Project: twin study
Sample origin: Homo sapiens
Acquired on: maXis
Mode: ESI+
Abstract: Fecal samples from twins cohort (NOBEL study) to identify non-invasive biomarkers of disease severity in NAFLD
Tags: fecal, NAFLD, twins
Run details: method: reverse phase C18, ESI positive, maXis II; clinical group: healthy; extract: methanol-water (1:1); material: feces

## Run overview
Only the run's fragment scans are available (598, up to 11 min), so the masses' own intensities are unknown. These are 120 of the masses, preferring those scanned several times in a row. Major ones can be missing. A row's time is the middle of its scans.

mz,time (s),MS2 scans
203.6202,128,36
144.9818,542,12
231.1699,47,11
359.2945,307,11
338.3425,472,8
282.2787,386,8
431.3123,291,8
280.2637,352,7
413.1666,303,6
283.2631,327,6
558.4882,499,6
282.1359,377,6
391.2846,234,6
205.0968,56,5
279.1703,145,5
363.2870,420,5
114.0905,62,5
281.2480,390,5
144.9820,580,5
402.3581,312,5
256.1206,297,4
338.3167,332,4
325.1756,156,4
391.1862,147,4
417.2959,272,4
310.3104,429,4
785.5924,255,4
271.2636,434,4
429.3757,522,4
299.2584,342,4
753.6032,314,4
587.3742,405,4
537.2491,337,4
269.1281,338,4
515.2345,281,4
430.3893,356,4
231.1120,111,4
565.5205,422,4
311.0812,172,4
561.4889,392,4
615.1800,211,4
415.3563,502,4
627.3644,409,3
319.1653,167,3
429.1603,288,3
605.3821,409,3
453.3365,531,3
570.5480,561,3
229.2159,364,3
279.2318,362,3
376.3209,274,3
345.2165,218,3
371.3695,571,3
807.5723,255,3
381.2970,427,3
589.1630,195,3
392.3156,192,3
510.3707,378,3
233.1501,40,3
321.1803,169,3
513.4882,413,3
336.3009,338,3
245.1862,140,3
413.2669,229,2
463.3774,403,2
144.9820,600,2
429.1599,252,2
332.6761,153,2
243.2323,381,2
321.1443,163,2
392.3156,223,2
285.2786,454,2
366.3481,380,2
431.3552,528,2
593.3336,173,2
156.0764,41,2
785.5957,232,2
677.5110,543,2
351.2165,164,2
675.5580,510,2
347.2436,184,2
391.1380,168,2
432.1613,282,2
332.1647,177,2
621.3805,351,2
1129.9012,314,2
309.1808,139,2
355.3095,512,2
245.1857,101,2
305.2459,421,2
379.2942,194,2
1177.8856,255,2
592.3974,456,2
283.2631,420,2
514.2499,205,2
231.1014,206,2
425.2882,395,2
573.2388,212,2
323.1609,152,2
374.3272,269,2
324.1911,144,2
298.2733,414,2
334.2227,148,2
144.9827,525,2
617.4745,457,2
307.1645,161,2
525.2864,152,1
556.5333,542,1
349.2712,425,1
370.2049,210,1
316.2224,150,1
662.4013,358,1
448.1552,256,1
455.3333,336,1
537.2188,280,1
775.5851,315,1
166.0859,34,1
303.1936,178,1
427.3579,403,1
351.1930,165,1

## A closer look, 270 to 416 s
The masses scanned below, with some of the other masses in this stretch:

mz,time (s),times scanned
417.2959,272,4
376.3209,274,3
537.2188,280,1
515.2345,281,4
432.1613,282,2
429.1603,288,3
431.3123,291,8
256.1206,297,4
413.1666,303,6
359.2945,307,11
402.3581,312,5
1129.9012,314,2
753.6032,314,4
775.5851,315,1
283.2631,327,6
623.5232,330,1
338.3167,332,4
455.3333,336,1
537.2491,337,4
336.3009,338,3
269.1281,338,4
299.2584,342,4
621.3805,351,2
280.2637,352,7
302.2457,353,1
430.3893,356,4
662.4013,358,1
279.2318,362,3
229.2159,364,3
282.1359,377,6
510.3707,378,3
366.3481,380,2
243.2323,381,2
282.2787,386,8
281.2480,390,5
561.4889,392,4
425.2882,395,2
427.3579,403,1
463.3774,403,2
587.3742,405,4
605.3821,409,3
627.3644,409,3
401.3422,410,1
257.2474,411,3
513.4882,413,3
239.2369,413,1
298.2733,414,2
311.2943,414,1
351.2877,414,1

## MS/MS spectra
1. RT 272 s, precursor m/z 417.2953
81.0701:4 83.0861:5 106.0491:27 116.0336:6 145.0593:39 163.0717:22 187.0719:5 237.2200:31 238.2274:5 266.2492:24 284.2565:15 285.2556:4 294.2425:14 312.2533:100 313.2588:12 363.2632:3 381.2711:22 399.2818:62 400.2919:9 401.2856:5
Likely formula C21H40N2O6 ([M+H]+, ion C21H41N2O6+). Likely class: Carboxylic acids and derivatives.
Annotated peaks:
- 83.0861 = C6H11+
- 106.0491 = C3H8NO3+
- 116.0336 = C4H6NO3+
- 145.0593 = C5H9N2O3+
- 163.0717 = C5H11N2O4+
- 237.2200 = C16H29O+
- 284.2565 = C17H34NO2+
- 294.2425 = C18H32NO2+
- 312.2533 = C18H34NO3+
- 381.2711 = C21H37N2O4+ loss of 2 H2O
- 399.2818 = C21H39N2O5+ loss of H2O
Possible structures for C21H40N2O6 [M+H]+ (probability):
- 0.20 CCCCCCCCCCCCCC(O)CC(=O)NCC(=O)NC(CO)C(=O)O (in silico)
- 0.04 CC(C)CCCCCCCCCCC(O)CC(=O)NCC(=O)NC(CO)C(=O)O (in silico)
- 0.76 other

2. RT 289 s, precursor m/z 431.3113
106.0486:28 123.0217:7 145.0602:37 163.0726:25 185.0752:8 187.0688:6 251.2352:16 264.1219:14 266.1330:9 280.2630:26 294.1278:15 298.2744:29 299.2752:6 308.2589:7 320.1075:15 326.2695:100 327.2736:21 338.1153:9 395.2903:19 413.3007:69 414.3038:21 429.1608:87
Likely formula C22H42N2O6 ([M+H]+, ion C22H43N2O6+). Likely class: Carboxylic acids and derivatives.
Annotated peaks:
- 106.0486 = C3H8NO3+
- 145.0602 = C5H9N2O3+
- 185.0752 = C4H13N2O6+
- 251.2352 = C17H31O+
- 280.2630 = C18H34NO+
- 298.2744 = C18H36NO2+
- 308.2589 = C19H34NO2+
- 326.2695 = C19H36NO3+
- 395.2903 = C22H39N2O4+ loss of 2 H2O
- 413.3007 = C22H41N2O5+ loss of H2O

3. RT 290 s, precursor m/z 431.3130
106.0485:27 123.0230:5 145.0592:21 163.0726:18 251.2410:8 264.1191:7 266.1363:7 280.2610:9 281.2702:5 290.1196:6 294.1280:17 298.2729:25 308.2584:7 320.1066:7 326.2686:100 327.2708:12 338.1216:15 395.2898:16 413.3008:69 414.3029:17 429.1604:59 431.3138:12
Likely formula C22H42N2O6 ([M+H]+, ion C22H43N2O6+). Likely class: Carboxylic acids and derivatives.
Annotated peaks:
- 106.0485 = C3H8NO3+
- 145.0592 = C5H9N2O3+
- 280.2610 = C18H34NO+
- 298.2729 = C18H36NO2+
- 308.2584 = C19H34NO2+
- 326.2686 = C19H36NO3+
- 395.2898 = C22H39N2O4+ loss of 2 H2O
- 413.3008 = C22H41N2O5+ loss of H2O
- 431.3138 = C22H43N2O6+ (precursor)

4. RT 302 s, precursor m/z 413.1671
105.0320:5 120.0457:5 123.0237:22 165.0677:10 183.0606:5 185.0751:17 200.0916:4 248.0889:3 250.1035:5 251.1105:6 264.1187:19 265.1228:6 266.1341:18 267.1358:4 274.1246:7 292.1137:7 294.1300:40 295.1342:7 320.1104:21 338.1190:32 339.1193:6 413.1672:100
Best formula C20H23F3N2O4 as [M+H]+; not identified further.
Annotated peaks:
- 120.0457 = C4H7FNO2+
- 123.0237 = C7H4FO+
- 185.0751 = C13H10F+
- 200.0916 = C9H14NO4+
- 320.1104 = C14H17F3NO4+ loss of C6H7N
- 338.1190 = C17H18F2NO4+ loss of C3H6FN
- 339.1193 = C18H18F3O3+ loss of C2H6N2O
- 413.1672 = C20H24F3N2O4+ (precursor)

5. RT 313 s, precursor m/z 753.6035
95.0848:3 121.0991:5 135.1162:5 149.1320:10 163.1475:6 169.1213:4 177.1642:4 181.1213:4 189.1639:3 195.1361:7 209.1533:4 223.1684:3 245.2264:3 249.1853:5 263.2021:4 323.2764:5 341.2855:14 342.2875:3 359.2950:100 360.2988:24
Ion formula C48H81O6+; adduct and structure open. Likely class: Steroids and steroid derivatives.
Annotated peaks:
- 135.1162 = C10H15+
- 149.1320 = C11H17+
- 163.1475 = C12H19+
- 169.1213 = C10H17O2+
- 195.1361 = C12H19O2+
- 209.1533 = C13H21O2+
- 249.1853 = C16H25O2+
- 359.2950 = C24H39O2+

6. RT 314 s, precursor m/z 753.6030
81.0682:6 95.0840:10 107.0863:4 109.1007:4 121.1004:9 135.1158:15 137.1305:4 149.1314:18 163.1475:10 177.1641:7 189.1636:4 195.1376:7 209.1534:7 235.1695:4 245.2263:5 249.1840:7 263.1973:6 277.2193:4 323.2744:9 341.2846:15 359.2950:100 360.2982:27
Ion formula C48H81O6+; adduct and structure open. Likely class: Steroids and steroid derivatives.
Annotated peaks:
- 109.1007 = C8H13+
- 121.1004 = C9H13+
- 135.1158 = C10H15+
- 149.1314 = C11H17+
- 163.1475 = C12H19+
- 177.1641 = C13H21+
- 195.1376 = C12H19O2+
- 209.1534 = C13H21O2+
- 245.2263 = C18H29+
- 249.1840 = C16H25O2+
- 341.2846 = C24H37O+
- 359.2950 = C24H39O2+

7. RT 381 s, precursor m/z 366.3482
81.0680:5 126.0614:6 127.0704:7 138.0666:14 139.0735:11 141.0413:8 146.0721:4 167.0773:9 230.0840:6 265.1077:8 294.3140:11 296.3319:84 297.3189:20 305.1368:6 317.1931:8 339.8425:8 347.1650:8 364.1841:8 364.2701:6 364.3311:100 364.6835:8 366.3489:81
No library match. Ranked ion formulas (unconfirmed): C22H44N3O+ 0.21.

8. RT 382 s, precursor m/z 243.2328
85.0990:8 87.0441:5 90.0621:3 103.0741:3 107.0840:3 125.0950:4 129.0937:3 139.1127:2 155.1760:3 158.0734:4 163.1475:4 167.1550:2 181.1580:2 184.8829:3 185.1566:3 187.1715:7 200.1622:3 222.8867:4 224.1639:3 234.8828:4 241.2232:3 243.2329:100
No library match. No confident formula. Low-mass fragments fit 87.0441 C4H7O2+.

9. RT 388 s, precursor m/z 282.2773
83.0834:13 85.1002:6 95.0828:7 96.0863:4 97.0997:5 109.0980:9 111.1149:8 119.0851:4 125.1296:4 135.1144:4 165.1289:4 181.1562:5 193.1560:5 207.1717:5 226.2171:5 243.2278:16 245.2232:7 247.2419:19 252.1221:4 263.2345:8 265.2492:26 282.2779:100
Best ion formula, uncertain: C18H36NO+.

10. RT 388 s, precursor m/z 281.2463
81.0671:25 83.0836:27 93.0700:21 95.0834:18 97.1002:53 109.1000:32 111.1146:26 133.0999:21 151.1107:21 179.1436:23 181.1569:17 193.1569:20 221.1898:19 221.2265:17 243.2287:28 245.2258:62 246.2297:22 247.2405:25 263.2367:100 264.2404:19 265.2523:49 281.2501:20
Ion formula C18H33O2+; adduct and structure open.

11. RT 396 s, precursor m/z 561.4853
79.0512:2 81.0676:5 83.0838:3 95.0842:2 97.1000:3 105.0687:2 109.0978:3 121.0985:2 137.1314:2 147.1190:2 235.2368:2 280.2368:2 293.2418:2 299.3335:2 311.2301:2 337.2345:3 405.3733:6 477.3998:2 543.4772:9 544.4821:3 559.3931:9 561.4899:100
Best ion formula, uncertain: C36H65O4+. A better scan would help confirm this.

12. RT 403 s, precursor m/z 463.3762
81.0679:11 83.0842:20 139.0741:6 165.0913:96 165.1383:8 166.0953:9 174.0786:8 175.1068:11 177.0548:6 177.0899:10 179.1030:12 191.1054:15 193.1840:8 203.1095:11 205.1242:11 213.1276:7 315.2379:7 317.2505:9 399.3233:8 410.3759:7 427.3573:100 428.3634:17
Tentatively Cc1c(C)c2c(c(C)c1O)CCC(C)(CCCC(C)CCCC(C)(O)CCCC(C)(C)O)O2 or a related isomer (C29H50O4, [M+H]+). Likely class: Prenol lipids.
Annotated peaks:
- 83.0842 = C6H11+
- 139.0741 = C8H11O2+
- 165.0913 = C10H13O2+
- 177.0548 = C10H9O3+
- 177.0899 = C11H13O2+
- 191.1054 = C12H15O2+
- 213.1276 = C15H17O+
- 399.3233 = C27H43O2+
- 427.3573 = C29H47O2+ loss of 2 H2O
Possible structures for C29H50O4 [M+H]+ (probability):
- 0.37 Cc1c(C)c2c(c(C)c1O)CCC(C)(CCCC(C)CCCC(C)(O)CCCC(C)(C)O)O2
- 0.10 CC1=C(C)C(=O)C(CCC(C)(O)CCCC(C)CCCC(C)CCCC(C)(C)O)=C(C)C1=O
- 0.09 Cc1c(C)c2c(c(C)c1O)CCC(C)(CCCC(C)CC(O)CC(C)CCCC(C)(C)O)O2
- 0.04 Cc1c(C)c2c(c(C)c1O)CC(O)C(C)(CCCC(C)CCCC(C)CCCC(C)CO)O2 (in silico)
- 0.40 other

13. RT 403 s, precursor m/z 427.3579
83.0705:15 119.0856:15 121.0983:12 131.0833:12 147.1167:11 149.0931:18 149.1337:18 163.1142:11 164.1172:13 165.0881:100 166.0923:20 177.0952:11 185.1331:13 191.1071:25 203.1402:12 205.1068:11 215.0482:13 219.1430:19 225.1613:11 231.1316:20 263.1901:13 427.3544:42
Elutes with scan 12, and together they fit one molecule, C29H50O4, as [M+H]+ there and [M+H-2H2O]+ here. That would make the ion C29H47O2+.

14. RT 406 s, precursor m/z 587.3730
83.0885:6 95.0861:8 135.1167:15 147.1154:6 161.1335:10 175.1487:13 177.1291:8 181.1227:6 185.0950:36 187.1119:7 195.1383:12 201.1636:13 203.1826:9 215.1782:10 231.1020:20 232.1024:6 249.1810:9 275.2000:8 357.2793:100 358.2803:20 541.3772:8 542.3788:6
Best ion formula, uncertain: C38H51O5+. Another ion of the same compound would help confirm this.
Annotated peaks:
- 95.0861 = C7H11+
- 135.1167 = C10H15+
- 147.1154 = C11H15+
- 181.1227 = C11H17O2+
- 185.0950 = C13H13O+
- 187.1119 = C13H15O+
- 195.1383 = C12H19O2+
- 201.1636 = C15H21+
- 215.1782 = C16H23+
- 231.1020 = C14H15O3+
- 275.2000 = C18H27O2+
- 357.2793 = C24H37O2+

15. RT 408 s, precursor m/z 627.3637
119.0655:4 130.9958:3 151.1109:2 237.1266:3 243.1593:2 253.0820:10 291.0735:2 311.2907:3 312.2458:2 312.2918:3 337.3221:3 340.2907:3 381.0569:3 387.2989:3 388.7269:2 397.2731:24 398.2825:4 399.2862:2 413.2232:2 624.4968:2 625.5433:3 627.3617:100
Likely formula C38H52O6 ([M+Na]+, ion C38H52NaO6+). Another ion of the same compound would help confirm this.
Annotated peaks:
- 151.1109 = C10H15O+
- 237.1266 = C17H17O+
- 243.1593 = C13H23O4+
- 253.0820 = C14H14NaO3+
- 397.2731 = C26H37O3+
- 398.2825 = C26H38O3+•
- 627.3617 = C38H52NaO6+ (precursor)

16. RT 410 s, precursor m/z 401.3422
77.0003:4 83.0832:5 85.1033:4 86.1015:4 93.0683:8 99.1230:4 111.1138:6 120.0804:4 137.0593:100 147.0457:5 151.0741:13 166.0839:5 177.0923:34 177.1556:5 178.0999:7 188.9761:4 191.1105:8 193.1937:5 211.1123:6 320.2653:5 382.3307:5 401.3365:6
Likely formula C27H44O2 ([M+H]+, ion C27H45O2+).
Annotated peaks:
- 137.0593 = C8H9O2+
- 151.0741 = C9H11O2+
- 193.1937 = C14H25+
- 401.3365 = C27H45O2+ (precursor)
Possible structures for C27H44O2 [M+H]+ (probability):
- 0.04 CC(C)=CCCC(C)CCCC(C)CCCC1(C)CCc2cc(O)cc(C)c2O1
- 0.04 CC(=CCCC(C)CCCC1(C)CCc2cc(O)cc(C)c2O1)CCCC(C)C
- 0.03 CC(=CCCC1(C)CCc2cc(O)cc(C)c2O1)CCCC(C)CCCC(C)C
- 0.89 other

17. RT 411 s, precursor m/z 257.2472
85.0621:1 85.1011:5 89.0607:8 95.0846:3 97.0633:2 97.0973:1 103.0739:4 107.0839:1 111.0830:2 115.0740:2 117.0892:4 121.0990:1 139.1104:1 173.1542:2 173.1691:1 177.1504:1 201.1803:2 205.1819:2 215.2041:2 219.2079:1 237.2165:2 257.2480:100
Ion formula C16H33O2+; adduct and structure open. A better scan would help confirm this.

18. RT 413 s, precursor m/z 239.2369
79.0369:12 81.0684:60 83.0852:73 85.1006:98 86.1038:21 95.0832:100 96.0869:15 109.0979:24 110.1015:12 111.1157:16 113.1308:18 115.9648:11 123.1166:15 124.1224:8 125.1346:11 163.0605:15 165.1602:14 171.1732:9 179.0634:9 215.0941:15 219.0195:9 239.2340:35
Ion formula C16H31O+; adduct and structure open. A better scan would help confirm this.

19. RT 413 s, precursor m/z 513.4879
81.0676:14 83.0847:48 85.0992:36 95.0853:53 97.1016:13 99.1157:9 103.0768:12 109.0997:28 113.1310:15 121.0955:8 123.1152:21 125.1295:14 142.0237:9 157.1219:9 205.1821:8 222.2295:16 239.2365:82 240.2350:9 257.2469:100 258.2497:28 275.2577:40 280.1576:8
Best ion formula, uncertain: C32H65O4+.
Annotated peaks:
- 83.0847 = C6H11+
- 95.0853 = C7H11+
- 97.1016 = C7H13+
- 99.1157 = C7H15+
- 157.1219 = C9H17O2+
- 239.2365 = C16H31O+
- 257.2469 = C16H33O2+
- 275.2577 = C16H35O3+

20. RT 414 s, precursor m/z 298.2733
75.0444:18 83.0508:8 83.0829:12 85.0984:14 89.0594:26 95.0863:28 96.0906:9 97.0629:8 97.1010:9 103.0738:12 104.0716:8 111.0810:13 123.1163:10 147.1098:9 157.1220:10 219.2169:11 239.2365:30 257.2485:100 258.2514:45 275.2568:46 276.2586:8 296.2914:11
Ion formula C18H36NO2+; adduct and structure open.

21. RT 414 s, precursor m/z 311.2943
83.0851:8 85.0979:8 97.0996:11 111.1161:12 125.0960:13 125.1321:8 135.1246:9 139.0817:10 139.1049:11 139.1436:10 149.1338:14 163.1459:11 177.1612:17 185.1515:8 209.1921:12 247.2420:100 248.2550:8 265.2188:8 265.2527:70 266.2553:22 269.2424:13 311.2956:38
Likely formula C20H38O2 ([M+H]+, ion C20H39O2+). Likely class: Fatty Acyls.
Annotated peaks:
- 83.0851 = C6H11+
- 111.1161 = C8H15+
- 125.0960 = C8H13O+
- 125.1321 = C9H17+
- 247.2420 = C18H31+
- 265.2527 = C18H33O+ loss of C2H6O
- 311.2956 = C20H39O2+ (precursor)

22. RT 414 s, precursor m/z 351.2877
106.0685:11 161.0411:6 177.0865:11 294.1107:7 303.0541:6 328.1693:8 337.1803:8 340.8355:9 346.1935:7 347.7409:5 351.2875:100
Best ion formula, uncertain: C20H40NaO3+. Another ion of the same compound would help confirm this.

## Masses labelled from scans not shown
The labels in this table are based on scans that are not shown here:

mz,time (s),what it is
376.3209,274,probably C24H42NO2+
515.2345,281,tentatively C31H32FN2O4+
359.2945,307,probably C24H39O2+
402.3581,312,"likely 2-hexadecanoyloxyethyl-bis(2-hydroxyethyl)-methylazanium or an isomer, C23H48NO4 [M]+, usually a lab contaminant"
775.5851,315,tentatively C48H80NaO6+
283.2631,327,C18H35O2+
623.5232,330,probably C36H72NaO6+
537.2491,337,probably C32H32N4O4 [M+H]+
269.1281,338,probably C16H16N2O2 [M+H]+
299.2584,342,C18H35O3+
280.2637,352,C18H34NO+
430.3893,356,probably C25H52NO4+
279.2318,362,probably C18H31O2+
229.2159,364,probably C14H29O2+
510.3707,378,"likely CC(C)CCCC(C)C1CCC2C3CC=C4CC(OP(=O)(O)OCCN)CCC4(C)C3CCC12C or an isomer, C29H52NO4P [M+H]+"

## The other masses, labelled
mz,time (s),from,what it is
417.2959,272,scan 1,probably C21H40N2O6 [M+H]+
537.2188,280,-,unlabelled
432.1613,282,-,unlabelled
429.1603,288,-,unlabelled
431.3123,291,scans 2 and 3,probably C22H42N2O6 [M+H]+
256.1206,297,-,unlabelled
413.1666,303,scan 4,probably C20H23F3N2O4 [M+H]+
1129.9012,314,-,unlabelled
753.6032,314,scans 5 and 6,C48H81O6+
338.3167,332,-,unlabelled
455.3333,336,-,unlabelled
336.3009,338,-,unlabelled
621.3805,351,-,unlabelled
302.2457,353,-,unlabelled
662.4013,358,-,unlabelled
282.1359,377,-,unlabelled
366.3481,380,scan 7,unlabelled
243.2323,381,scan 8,unlabelled
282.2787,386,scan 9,tentatively C18H36NO+
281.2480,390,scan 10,probably C18H33O2+
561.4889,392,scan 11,tentatively C36H65O4+
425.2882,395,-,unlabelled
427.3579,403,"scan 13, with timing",probably [M+H-2H2O]+ of the molecule that gives 463.3774 (C29H50O4)
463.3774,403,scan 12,"tentatively Cc1c(C)c2c(c(C)c1O)CCC(C)(CCCC(C)CCCC(C)(O)CCCC(C)(C)O)O2 or an isomer, C29H50O4 [M+H]+"
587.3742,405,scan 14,tentatively C38H51O5+
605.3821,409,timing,probably [M+H]+ of the molecule that gives 627.3644 (C38H52O6)
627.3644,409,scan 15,probably C38H52O6 [M+Na]+
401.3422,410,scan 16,probably C27H44O2 [M+H]+
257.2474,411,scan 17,probably C16H33O2+
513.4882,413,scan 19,tentatively C32H65O4+
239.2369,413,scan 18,probably C16H31O+
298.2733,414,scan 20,probably C18H36NO2+
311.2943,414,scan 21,probably C20H38O2 [M+H]+
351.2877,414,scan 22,tentatively C20H40NaO3+

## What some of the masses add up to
- At 403 s, 2 masses probably come from one molecule, tentatively Cc1c(C)c2c(c(C)c1O)CCC(C)(CCCC(C)CCCC(C)(O)CCCC(C)(C)O)O2 or an isomer (C29H50O4): 463.3774 [M+H]+ and 427.3579 [M+H-2H2O]+.
- At 409 s, 2 masses probably come from one molecule, C38H52O6: 627.3644 [M+Na]+ and 605.3821 [M+H]+.